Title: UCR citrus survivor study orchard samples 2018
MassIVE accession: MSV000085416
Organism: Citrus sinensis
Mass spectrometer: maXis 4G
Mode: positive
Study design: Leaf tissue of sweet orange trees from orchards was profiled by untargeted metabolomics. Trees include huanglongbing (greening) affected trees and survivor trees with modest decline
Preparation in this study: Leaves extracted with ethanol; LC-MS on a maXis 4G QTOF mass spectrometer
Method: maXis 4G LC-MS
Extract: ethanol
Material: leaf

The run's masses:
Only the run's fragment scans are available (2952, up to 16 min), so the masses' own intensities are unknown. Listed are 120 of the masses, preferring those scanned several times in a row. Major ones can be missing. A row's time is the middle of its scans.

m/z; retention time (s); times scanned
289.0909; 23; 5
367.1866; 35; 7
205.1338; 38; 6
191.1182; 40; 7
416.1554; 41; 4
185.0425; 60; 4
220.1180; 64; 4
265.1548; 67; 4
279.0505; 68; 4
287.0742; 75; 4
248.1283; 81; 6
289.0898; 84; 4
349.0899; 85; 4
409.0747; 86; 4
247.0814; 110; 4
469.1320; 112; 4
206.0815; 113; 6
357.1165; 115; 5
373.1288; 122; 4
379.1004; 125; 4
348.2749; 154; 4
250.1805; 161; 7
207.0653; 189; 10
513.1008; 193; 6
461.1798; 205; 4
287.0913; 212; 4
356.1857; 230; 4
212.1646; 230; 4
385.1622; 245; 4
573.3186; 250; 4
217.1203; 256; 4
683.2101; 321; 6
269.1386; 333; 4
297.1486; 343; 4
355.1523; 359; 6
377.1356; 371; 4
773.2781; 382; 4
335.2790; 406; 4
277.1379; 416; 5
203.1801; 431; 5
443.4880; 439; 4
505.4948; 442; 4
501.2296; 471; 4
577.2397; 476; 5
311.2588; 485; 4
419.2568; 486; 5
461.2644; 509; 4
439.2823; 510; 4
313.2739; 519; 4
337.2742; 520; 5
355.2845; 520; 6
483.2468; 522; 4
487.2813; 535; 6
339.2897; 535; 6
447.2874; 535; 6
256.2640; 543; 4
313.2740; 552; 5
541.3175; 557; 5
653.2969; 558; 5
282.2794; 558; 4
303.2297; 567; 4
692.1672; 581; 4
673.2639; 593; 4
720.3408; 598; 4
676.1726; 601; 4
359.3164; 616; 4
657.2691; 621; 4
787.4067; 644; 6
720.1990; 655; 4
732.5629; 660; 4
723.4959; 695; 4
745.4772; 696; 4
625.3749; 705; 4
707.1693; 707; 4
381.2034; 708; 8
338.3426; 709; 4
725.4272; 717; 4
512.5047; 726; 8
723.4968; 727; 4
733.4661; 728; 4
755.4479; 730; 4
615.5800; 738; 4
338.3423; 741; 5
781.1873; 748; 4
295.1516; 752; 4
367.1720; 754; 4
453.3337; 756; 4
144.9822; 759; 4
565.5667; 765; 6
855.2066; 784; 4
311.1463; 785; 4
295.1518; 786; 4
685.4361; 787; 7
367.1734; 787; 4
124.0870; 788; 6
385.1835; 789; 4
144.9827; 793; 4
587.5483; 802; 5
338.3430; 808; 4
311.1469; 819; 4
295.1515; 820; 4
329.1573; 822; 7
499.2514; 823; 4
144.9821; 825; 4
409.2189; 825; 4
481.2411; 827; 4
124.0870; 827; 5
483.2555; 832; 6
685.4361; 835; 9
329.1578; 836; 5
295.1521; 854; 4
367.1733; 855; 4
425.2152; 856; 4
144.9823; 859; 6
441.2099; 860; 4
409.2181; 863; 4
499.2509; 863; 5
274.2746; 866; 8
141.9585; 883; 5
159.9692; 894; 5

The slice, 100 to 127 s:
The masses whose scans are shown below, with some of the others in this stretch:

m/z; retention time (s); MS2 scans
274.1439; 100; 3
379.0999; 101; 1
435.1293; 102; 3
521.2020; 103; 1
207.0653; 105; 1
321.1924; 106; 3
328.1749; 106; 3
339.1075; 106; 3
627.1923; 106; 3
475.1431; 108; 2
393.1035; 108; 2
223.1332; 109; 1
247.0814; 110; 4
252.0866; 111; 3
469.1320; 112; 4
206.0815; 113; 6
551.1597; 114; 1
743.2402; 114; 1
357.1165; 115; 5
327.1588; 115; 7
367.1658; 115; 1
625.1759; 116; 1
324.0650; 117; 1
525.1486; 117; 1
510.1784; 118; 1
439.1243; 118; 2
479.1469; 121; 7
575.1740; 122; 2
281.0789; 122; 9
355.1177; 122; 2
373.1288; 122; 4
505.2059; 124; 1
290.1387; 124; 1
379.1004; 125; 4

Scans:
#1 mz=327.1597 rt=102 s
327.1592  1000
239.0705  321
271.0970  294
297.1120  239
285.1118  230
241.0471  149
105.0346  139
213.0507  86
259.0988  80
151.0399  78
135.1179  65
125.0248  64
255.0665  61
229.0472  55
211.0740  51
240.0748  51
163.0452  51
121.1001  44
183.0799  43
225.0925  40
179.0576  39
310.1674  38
C20H23O4+; most likely C20H22O4 as [M+H]+. No structure assigned. This scan alone may not settle the call. Estimated probability 0.75.
Assigned peaks: 121.1001 C9H13+ | 183.0799 C13H11O+ loss of C7H12O3 | 239.0705 C15H11O3+ loss of C5H12O | 271.0970 C16H15O4+ loss of C4H8 | 285.1118 C17H17O4+ loss of C3H6 | 297.1120 C18H17O4+ loss of C2H6 | 327.1592 C20H23O4+ (precursor)
Possible structures for C20H22O4 [M+H]+ (probability): Dentatin, C=CC(C)(C)c1c2c(c(OC)c3ccc(=O)oc13)C=CC(C)(C)O2 (0.29) | COc1cc(C=Cc2cc(O)c(CC=C(C)C)c(O)c2)ccc1O (0.13) | CC=CCc1c(C=Cc2ccc(O)c(OC)c2)cc(O)cc1OC (0.08) | COc1cc(C=Cc2cc(O)cc(O)c2CC=C(C)C)ccc1O (0.05) | COc1ccc(C=Cc2cc(O)c(CC=C(C)C)c(O)c2)cc1O (0.04) | something else (0.41)

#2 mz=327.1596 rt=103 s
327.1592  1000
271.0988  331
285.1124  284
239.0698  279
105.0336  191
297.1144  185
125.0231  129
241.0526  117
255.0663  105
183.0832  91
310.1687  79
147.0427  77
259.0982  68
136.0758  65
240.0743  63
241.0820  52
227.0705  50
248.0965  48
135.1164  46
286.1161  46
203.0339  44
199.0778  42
Losses from the precursor: C3H6 to 285.1124. Low-mass fragments fit 136.0758 C8H10NO+, 135.1164 C10H15+, 125.0231 C6H5O3+. Often a marker: 136.0758 (tyrosine immonium); isomers are possible.

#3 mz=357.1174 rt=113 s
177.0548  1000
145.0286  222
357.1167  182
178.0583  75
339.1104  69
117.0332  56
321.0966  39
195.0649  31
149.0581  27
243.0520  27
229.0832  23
C16H21O9+; most likely C16H20O9 as [M+H]+. No structure assigned. Estimated probability 0.97. Class: Cinnamic acids and derivatives.
Assigned peaks: 117.0332 C8H5O+ | 145.0286 C9H5O2+ | 177.0548 C10H9O3+ loss of C6H12O6 | 357.1167 C16H21O9+ (precursor)
Possible structures for C16H20O9 [M+H]+ (probability): Feruloyl Hexoside, COc1cc(C=CC(=O)OC2OC(CO)C(O)C(O)C2O)ccc1O (0.20) | HY-N2723, COc1cc(C=CC(=O)OCC2OC(O)C(O)C(O)C2O)ccc1O (0.08) | something else (0.72)

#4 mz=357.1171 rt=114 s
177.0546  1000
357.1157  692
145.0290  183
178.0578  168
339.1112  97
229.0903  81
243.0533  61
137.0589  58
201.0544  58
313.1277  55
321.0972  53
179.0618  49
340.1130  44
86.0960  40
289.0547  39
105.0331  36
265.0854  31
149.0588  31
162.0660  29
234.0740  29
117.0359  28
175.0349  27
C16H21O9+; most likely C16H20O9 as [M+H]+. No structure assigned. Estimated probability 0.81. Class: Cinnamic acids and derivatives.
Assigned peaks: 137.0589 C8H9O2+ | 145.0290 C9H5O2+ | 177.0546 C10H9O3+ loss of C6H12O6 | 313.1277 C15H21O7+ loss of CO2 | 321.0972 C16H17O7+ loss of 2 H2O | 357.1157 C16H21O9+ (precursor)
Possible structures for C16H20O9 [M+H]+ (probability): Feruloyl Hexoside, COc1cc(C=CC(=O)OC2OC(CO)C(O)C(O)C2O)ccc1O (0.13) | HY-N2723, COc1cc(C=CC(=O)OCC2OC(O)C(O)C(O)C2O)ccc1O (0.05) | COc1cc(C=CC(=O)OC(CO)C2OC(O)C(O)C2O)ccc1O (0.04) | 6-O-Feruloylglucose, COc1cc(C=CC(=O)OCC(O)C(O)C(O)C(O)C=O)ccc1O (0.04) | feruloyl glucose, COc1cc(C=CC(=O)C(=O)C(O)C(O)C(O)C(O)CO)ccc1O (0.04) | something else (0.70)

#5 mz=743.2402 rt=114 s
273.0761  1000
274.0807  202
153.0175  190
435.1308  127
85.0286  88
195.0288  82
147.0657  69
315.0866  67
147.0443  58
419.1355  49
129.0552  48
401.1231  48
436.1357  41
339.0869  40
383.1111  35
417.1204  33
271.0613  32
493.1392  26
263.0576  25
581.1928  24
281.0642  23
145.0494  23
C33H43O19+; most likely C33H42O19 as [M+H]+. No structure assigned. Estimated probability 0.98.
Assigned peaks: 85.0286 C4H5O2+ | 129.0552 C6H9O3+ | 147.0443 C9H7O2+ | 147.0657 C6H11O4+ | 153.0175 C7H5O4+ | 195.0288 C9H7O5+ | 273.0761 C15H13O5+ | 315.0866 C17H15O6+ | 339.0869 C19H15O6+ | 401.1231 C21H21O8+

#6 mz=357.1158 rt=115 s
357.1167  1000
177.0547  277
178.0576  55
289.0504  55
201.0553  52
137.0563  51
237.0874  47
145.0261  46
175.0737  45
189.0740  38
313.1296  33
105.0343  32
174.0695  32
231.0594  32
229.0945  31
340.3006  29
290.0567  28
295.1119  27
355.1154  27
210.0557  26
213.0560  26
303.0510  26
Ion formula probably C14H22NaO9+. This scan alone may not settle the call. Estimated probability 0.81.
Assigned peaks: 105.0343 C7H5O+ | 137.0563 C6H10NaO2+ | 145.0261 C7H6NaO2+ | 175.0737 C9H12NaO2+ loss of C5H10O7 | 177.0547 C10H9O3+ | 189.0740 C6H14NaO5+ loss of C8H8O4 | 201.0553 C12H9O3+ | 357.1167 C14H22NaO9+ (precursor)

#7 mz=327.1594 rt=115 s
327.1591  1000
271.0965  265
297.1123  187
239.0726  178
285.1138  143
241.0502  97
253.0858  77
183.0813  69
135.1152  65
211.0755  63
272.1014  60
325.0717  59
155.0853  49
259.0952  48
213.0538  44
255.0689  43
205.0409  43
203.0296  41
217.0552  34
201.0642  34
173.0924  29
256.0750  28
C20H23O4+; most likely C20H22O4 as [M+H]+. No structure assigned. This scan alone may not settle the call. Estimated probability 0.92.
Assigned peaks: 155.0853 C12H11+ loss of C8H12O4 | 211.0755 C14H11O2+ loss of C6H12O2 | 213.0538 C13H9O3+ loss of C7H14O | 241.0502 C14H9O4+ loss of C6H14 | 253.0858 C16H13O3+ loss of C4H10O | 259.0952 C15H15O4+ loss of C5H8 | 271.0965 C16H15O4+ loss of C4H8 | 297.1123 C18H17O4+ loss of C2H6 | 327.1591 C20H23O4+ (precursor)
Possible structures for C20H22O4 [M+H]+ (probability): C=CC(C)(C)c1c(OC)c2c(c3ccc(=O)oc13)OC(C)(C)C=C2 (0.09) | Dentatin, C=CC(C)(C)c1c2c(c(OC)c3ccc(=O)oc13)C=CC(C)(C)O2 (0.08) | something else (0.83)

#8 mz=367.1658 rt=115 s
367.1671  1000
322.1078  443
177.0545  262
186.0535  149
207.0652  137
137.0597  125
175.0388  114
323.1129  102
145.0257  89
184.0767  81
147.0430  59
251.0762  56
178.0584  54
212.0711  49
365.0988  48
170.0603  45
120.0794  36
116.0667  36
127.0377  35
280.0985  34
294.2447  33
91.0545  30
C21H23N2O4+; most likely C21H22N2O4 as [M+H]+. No structure assigned. This scan alone may not settle the call. Estimated probability 0.76.
Assigned peaks: 91.0545 C7H7+ | 137.0597 C8H9O2+ | 147.0430 C9H7O2+ | 170.0603 C11H8NO+ loss of C10H15NO3 | 175.0388 C10H7O3+ loss of C11H16N2O | 177.0545 C10H9O3+ loss of C11H14N2O | 207.0652 C11H11O4+ loss of C10H12N2 | 212.0711 C13H10NO2+ loss of C8H13NO2 | 322.1078 C19H16NO4+ loss of C2H7N | 367.1671 C21H23N2O4+ (precursor)
Possible structures for C21H22N2O4 [M+H]+ (probability): COc1cc(C=CC(=O)NCCc2c[nH]c3ccccc23)cc(OC)c1O (0.07) | COc1ccc2[nH]cc(CCNC(=O)C=Cc3ccc(O)c(OC)c3)c2c1 (0.03) | something else (0.90)

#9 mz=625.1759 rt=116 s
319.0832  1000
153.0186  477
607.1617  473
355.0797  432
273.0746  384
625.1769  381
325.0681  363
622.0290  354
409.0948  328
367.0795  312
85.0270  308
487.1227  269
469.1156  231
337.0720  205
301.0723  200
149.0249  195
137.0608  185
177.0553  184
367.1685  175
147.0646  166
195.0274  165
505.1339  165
The ion is C28H33O16+. This scan alone may not settle the call.

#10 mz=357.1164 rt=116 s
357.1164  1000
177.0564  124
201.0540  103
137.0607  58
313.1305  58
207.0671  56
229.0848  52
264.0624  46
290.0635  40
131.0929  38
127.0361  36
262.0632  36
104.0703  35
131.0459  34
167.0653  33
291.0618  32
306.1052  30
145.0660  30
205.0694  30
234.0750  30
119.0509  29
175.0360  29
Ion formula probably C14H22NaO9+. This scan alone may not settle the call.

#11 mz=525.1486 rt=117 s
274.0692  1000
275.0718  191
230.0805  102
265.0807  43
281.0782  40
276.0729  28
[2M+Na]+ of C12H13NO5, probably n-carboxyacetyl-d-phenylalanine, O=C(O)CC(=O)NC(Cc1ccccc1)C(=O)O. Estimated probability 0.70. Class: Carboxylic acids and derivatives. Another ion of the same compound would help confirm this.
Assigned peaks: 230.0805 C13H12NO3+ | 265.0807 C12H13N2O5+ | 274.0692 C12H13NNaO5+ | 281.0782 C15H14NaO4+

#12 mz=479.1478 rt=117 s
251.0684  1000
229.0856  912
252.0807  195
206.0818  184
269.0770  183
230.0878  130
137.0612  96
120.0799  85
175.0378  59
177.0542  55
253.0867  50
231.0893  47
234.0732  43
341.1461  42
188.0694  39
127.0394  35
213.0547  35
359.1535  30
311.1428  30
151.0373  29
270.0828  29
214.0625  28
Ion formula probably C28H24NaO6+. Estimated probability 0.51.
Assigned peaks: 175.0378 C10H7O3+ | 177.0542 C10H9O3+ | 229.0856 C14H13O3+ | 251.0684 C14H12NaO3+ | 269.0770 C14H14NaO4+

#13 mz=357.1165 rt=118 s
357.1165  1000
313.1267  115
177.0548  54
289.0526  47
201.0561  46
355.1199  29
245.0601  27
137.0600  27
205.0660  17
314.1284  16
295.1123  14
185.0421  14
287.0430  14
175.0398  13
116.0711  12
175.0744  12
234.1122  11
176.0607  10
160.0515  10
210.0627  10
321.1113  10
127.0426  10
Ion formula probably C14H22NaO9+. This scan alone may not settle the call. Estimated probability 0.81.
Assigned peaks: 137.0600 C8H9O2+ | 175.0744 C11H11O2+ | 177.0548 C10H9O3+ | 185.0421 C6H10NaO5+ loss of C8H12O4 | 289.0526 C9H14NaO9+ loss of C5H8 | 313.1267 C13H22NaO7+ loss of CO2 | 357.1165 C14H22NaO9+ (precursor)

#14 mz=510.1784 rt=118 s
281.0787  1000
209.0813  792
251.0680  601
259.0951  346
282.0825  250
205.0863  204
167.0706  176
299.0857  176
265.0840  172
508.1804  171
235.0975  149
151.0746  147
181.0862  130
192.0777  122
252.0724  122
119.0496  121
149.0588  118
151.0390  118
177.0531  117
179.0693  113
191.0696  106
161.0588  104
Low-mass fragments fit 167.0706 C9H11O3+.

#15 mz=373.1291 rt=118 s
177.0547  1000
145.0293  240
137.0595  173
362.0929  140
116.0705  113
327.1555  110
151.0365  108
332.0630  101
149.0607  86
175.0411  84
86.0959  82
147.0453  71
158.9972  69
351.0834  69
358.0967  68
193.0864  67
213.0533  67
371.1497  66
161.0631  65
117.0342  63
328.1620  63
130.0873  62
C20H21O7+; most likely C20H20O7 as [M+H]+. No structure assigned. This scan alone may not settle the call. Estimated probability 0.73.
Assigned peaks: 117.0342 C8H5O+ | 137.0595 C8H9O2+ | 177.0547 C10H9O3+ loss of C10H12O4 | 193.0864 C11H13O3+ loss of C9H8O4
Possible structures for C20H20O7 [M+H]+ (probability): COc1cc(C=CC(=O)OC(Cc2ccc(C)c(O)c2)C(=O)O)ccc1O (0.07) | COc1cc(C=CC(=O)OC(Cc2ccc(O)c(C)c2)C(=O)O)ccc1O (0.05) | COc1cc(C=CC(=O)OCC(=O)Cc2ccc(O)c(OC)c2)ccc1O (0.04) | COc1cc(C=CC(=O)OCC(=O)c2ccc(OC)c(OC)c2)ccc1O (0.03) | something else (0.81)

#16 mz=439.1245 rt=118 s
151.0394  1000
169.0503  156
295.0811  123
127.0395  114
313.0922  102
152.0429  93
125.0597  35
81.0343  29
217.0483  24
C20H23O11+; most likely C20H22O11 as [M+H]+. No structure assigned. Estimated probability 1.00.
Assigned peaks: 127.0395 C6H7O3+ | 151.0394 C8H7O3+ | 169.0503 C8H9O4+ | 295.0811 C14H15O7+ loss of C6H8O4 | 313.0922 C14H17O8+ loss of C6H6O3
Possible structures for C20H22O11 [M+H]+ (probability): COc1cc(C(=O)OCC2OC(Oc3cc(O)cc(O)c3)C(O)C(O)C2O)ccc1O (0.24) | COc1cc(C(=O)OCC2OC(Oc3c(C)occc3=O)C(O)C(O)C2O)ccc1O (in silico) (0.15) | something else (0.61)

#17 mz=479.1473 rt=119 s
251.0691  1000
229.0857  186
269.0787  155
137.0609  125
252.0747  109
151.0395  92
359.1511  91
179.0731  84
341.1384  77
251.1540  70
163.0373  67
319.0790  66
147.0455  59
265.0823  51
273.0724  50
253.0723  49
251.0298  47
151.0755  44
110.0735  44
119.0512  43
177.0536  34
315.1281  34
The ion is C28H24NaO6+. This scan alone may not settle the call. Estimated probability 0.97.
Assigned peaks: 151.0395 C8H7O3+ | 151.0755 C9H11O2+ | 163.0373 C7H8NaO3+ | 229.0857 C14H13O3+ | 251.0691 C16H11O3+ | 265.0823 C15H14NaO3+ | 269.0787 C14H14NaO4+ | 273.0724 C13H14NaO5+ | 341.1384 C20H21O5+ loss of C8H3NaO

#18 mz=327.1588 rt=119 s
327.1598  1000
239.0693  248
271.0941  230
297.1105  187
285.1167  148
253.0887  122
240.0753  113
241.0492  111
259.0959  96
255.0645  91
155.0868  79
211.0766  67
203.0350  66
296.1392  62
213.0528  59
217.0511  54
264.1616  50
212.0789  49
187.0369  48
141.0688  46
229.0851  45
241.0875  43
The ion is C20H23O4+. This scan alone may not settle the call.

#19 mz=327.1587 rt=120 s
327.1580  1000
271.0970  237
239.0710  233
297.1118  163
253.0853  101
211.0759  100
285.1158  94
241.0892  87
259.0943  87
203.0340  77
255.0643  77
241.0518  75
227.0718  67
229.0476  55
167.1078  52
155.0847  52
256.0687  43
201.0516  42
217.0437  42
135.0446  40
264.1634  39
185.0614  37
C20H23O4+; most likely C20H22O4 as [M+H]+. No structure assigned. Estimated probability 0.95.
Assigned peaks: 135.0446 C8H7O2+ loss of C12H16O2 | 155.0847 C12H11+ loss of C8H12O4 | 203.0340 C11H7O4+ loss of C9H16 | 211.0759 C14H11O2+ loss of C6H12O2 | 239.0710 C15H11O3+ loss of C5H12O | 253.0853 C16H13O3+ loss of C4H10O | 255.0643 C15H11O4+ loss of C5H12 | 271.0970 C16H15O4+ loss of C4H8 | 297.1118 C18H17O4+ loss of C2H6 | 327.1580 C20H23O4+ (precursor)
Possible structures for C20H22O4 [M+H]+ (probability): Dentatin, C=CC(C)(C)c1c2c(c(OC)c3ccc(=O)oc13)C=CC(C)(C)O2 (0.29) | C=CC(C)(C)c1c(OC)c2c(c3ccc(=O)oc13)OC(C)(C)C=C2 (0.17) | something else (0.54)

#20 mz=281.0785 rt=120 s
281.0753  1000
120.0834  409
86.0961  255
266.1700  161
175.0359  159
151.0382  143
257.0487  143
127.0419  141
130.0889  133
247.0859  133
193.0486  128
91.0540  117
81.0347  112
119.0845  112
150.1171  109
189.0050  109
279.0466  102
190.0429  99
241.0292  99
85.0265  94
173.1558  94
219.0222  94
Low-mass fragments fit 91.0540 C7H7+, 86.0961 C5H12N+. Often a marker: 91.0540 (benzyl or tropylium), 86.0961 (leucine or isoleucine immonium); isomers are possible.

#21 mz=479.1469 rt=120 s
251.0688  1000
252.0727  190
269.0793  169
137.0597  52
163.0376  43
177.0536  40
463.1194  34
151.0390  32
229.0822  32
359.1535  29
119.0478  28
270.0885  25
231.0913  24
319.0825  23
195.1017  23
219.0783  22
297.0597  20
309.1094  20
The ion is C28H24NaO6+. Estimated probability 0.99.
Assigned peaks: 137.0597 C8H9O2+

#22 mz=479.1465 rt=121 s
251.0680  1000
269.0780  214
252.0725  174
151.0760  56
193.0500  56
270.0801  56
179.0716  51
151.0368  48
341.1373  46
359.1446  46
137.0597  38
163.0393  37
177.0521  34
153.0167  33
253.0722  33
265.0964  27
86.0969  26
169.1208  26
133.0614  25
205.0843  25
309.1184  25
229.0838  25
The ion is C28H24NaO6+. Estimated probability 0.99.
Assigned peaks: 151.0368 C6H8NaO3+ | 151.0760 C9H11O2+ | 193.0500 C10H9O4+ | 251.0680 C14H12NaO3+ | 269.0780 C14H14NaO4+ | 341.1373 C20H21O5+ loss of C8H3NaO

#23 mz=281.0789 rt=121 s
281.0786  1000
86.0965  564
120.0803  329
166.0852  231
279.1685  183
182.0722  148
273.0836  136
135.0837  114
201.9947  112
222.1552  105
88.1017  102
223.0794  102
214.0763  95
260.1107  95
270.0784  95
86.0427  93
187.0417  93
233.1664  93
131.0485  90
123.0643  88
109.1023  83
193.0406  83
Low-mass fragments fit 120.0803 C8H10N+, 86.0965 C5H12N+. Often a marker: 120.0803 (phenylalanine immonium), 86.0965 (leucine or isoleucine immonium); isomers are possible.

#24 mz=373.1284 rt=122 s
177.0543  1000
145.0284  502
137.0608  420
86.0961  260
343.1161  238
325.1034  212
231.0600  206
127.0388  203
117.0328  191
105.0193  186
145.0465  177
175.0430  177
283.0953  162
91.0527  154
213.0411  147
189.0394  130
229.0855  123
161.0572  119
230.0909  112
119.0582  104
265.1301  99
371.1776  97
Losses from the precursor: CH2O to 343.1161. Low-mass fragments fit 127.0388 C6H7O3+, 86.0961 C5H12N+. Often a marker: 86.0961 (leucine or isoleucine immonium); isomers are possible.

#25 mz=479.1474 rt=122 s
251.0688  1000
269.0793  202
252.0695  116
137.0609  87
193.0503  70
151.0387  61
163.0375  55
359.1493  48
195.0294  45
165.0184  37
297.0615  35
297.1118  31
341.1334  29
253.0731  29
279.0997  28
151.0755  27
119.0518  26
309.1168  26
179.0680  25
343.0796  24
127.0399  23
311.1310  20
The ion is C28H24NaO6+. Estimated probability 0.99.
Assigned peaks: 151.0387 C8H7O3+ | 193.0503 C10H9O4+ | 195.0294 C9H7O5+

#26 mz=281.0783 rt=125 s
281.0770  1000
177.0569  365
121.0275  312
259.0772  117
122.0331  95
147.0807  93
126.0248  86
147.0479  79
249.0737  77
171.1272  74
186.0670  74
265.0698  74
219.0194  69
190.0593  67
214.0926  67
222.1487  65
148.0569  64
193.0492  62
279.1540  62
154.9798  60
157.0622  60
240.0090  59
Ion formula probably C15H14NaO4+. This scan alone may not settle the call.

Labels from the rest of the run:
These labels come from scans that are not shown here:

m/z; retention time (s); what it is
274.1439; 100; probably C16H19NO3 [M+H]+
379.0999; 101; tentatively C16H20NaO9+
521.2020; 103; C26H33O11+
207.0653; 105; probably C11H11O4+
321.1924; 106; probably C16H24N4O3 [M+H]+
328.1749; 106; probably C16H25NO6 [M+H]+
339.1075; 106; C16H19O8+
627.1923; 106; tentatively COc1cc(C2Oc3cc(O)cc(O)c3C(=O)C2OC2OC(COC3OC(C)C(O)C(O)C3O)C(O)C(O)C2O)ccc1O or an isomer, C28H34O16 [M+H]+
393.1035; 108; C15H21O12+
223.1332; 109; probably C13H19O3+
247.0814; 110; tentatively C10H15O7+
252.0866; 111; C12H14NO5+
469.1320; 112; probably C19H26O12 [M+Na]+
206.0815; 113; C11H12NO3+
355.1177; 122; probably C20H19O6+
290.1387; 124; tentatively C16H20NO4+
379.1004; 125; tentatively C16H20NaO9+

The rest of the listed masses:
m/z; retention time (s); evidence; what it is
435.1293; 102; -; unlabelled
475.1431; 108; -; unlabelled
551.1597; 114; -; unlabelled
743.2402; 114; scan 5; probably C33H42O19 [M+H]+
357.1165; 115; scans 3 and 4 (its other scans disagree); probably C16H20O9 [M+H]+
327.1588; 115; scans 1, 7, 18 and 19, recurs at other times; probably C20H22O4 [M+H]+ (perhaps background, or a peak's tail)
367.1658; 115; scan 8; probably C21H22N2O4 [M+H]+
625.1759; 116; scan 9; probably C28H33O16+
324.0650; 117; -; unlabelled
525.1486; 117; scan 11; likely n-carboxyacetyl-d-phenylalanine, C12H13NO5 [2M+Na]+
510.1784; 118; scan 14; unlabelled
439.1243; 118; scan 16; probably C20H22O11 [M+H]+
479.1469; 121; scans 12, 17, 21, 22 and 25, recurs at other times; tentatively C28H24NaO6+ (perhaps background, or a peak's tail)
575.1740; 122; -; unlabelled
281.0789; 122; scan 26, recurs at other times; tentatively C15H14NaO4+ (perhaps background, or a peak's tail)
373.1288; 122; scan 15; probably C20H20O7 [M+H]+
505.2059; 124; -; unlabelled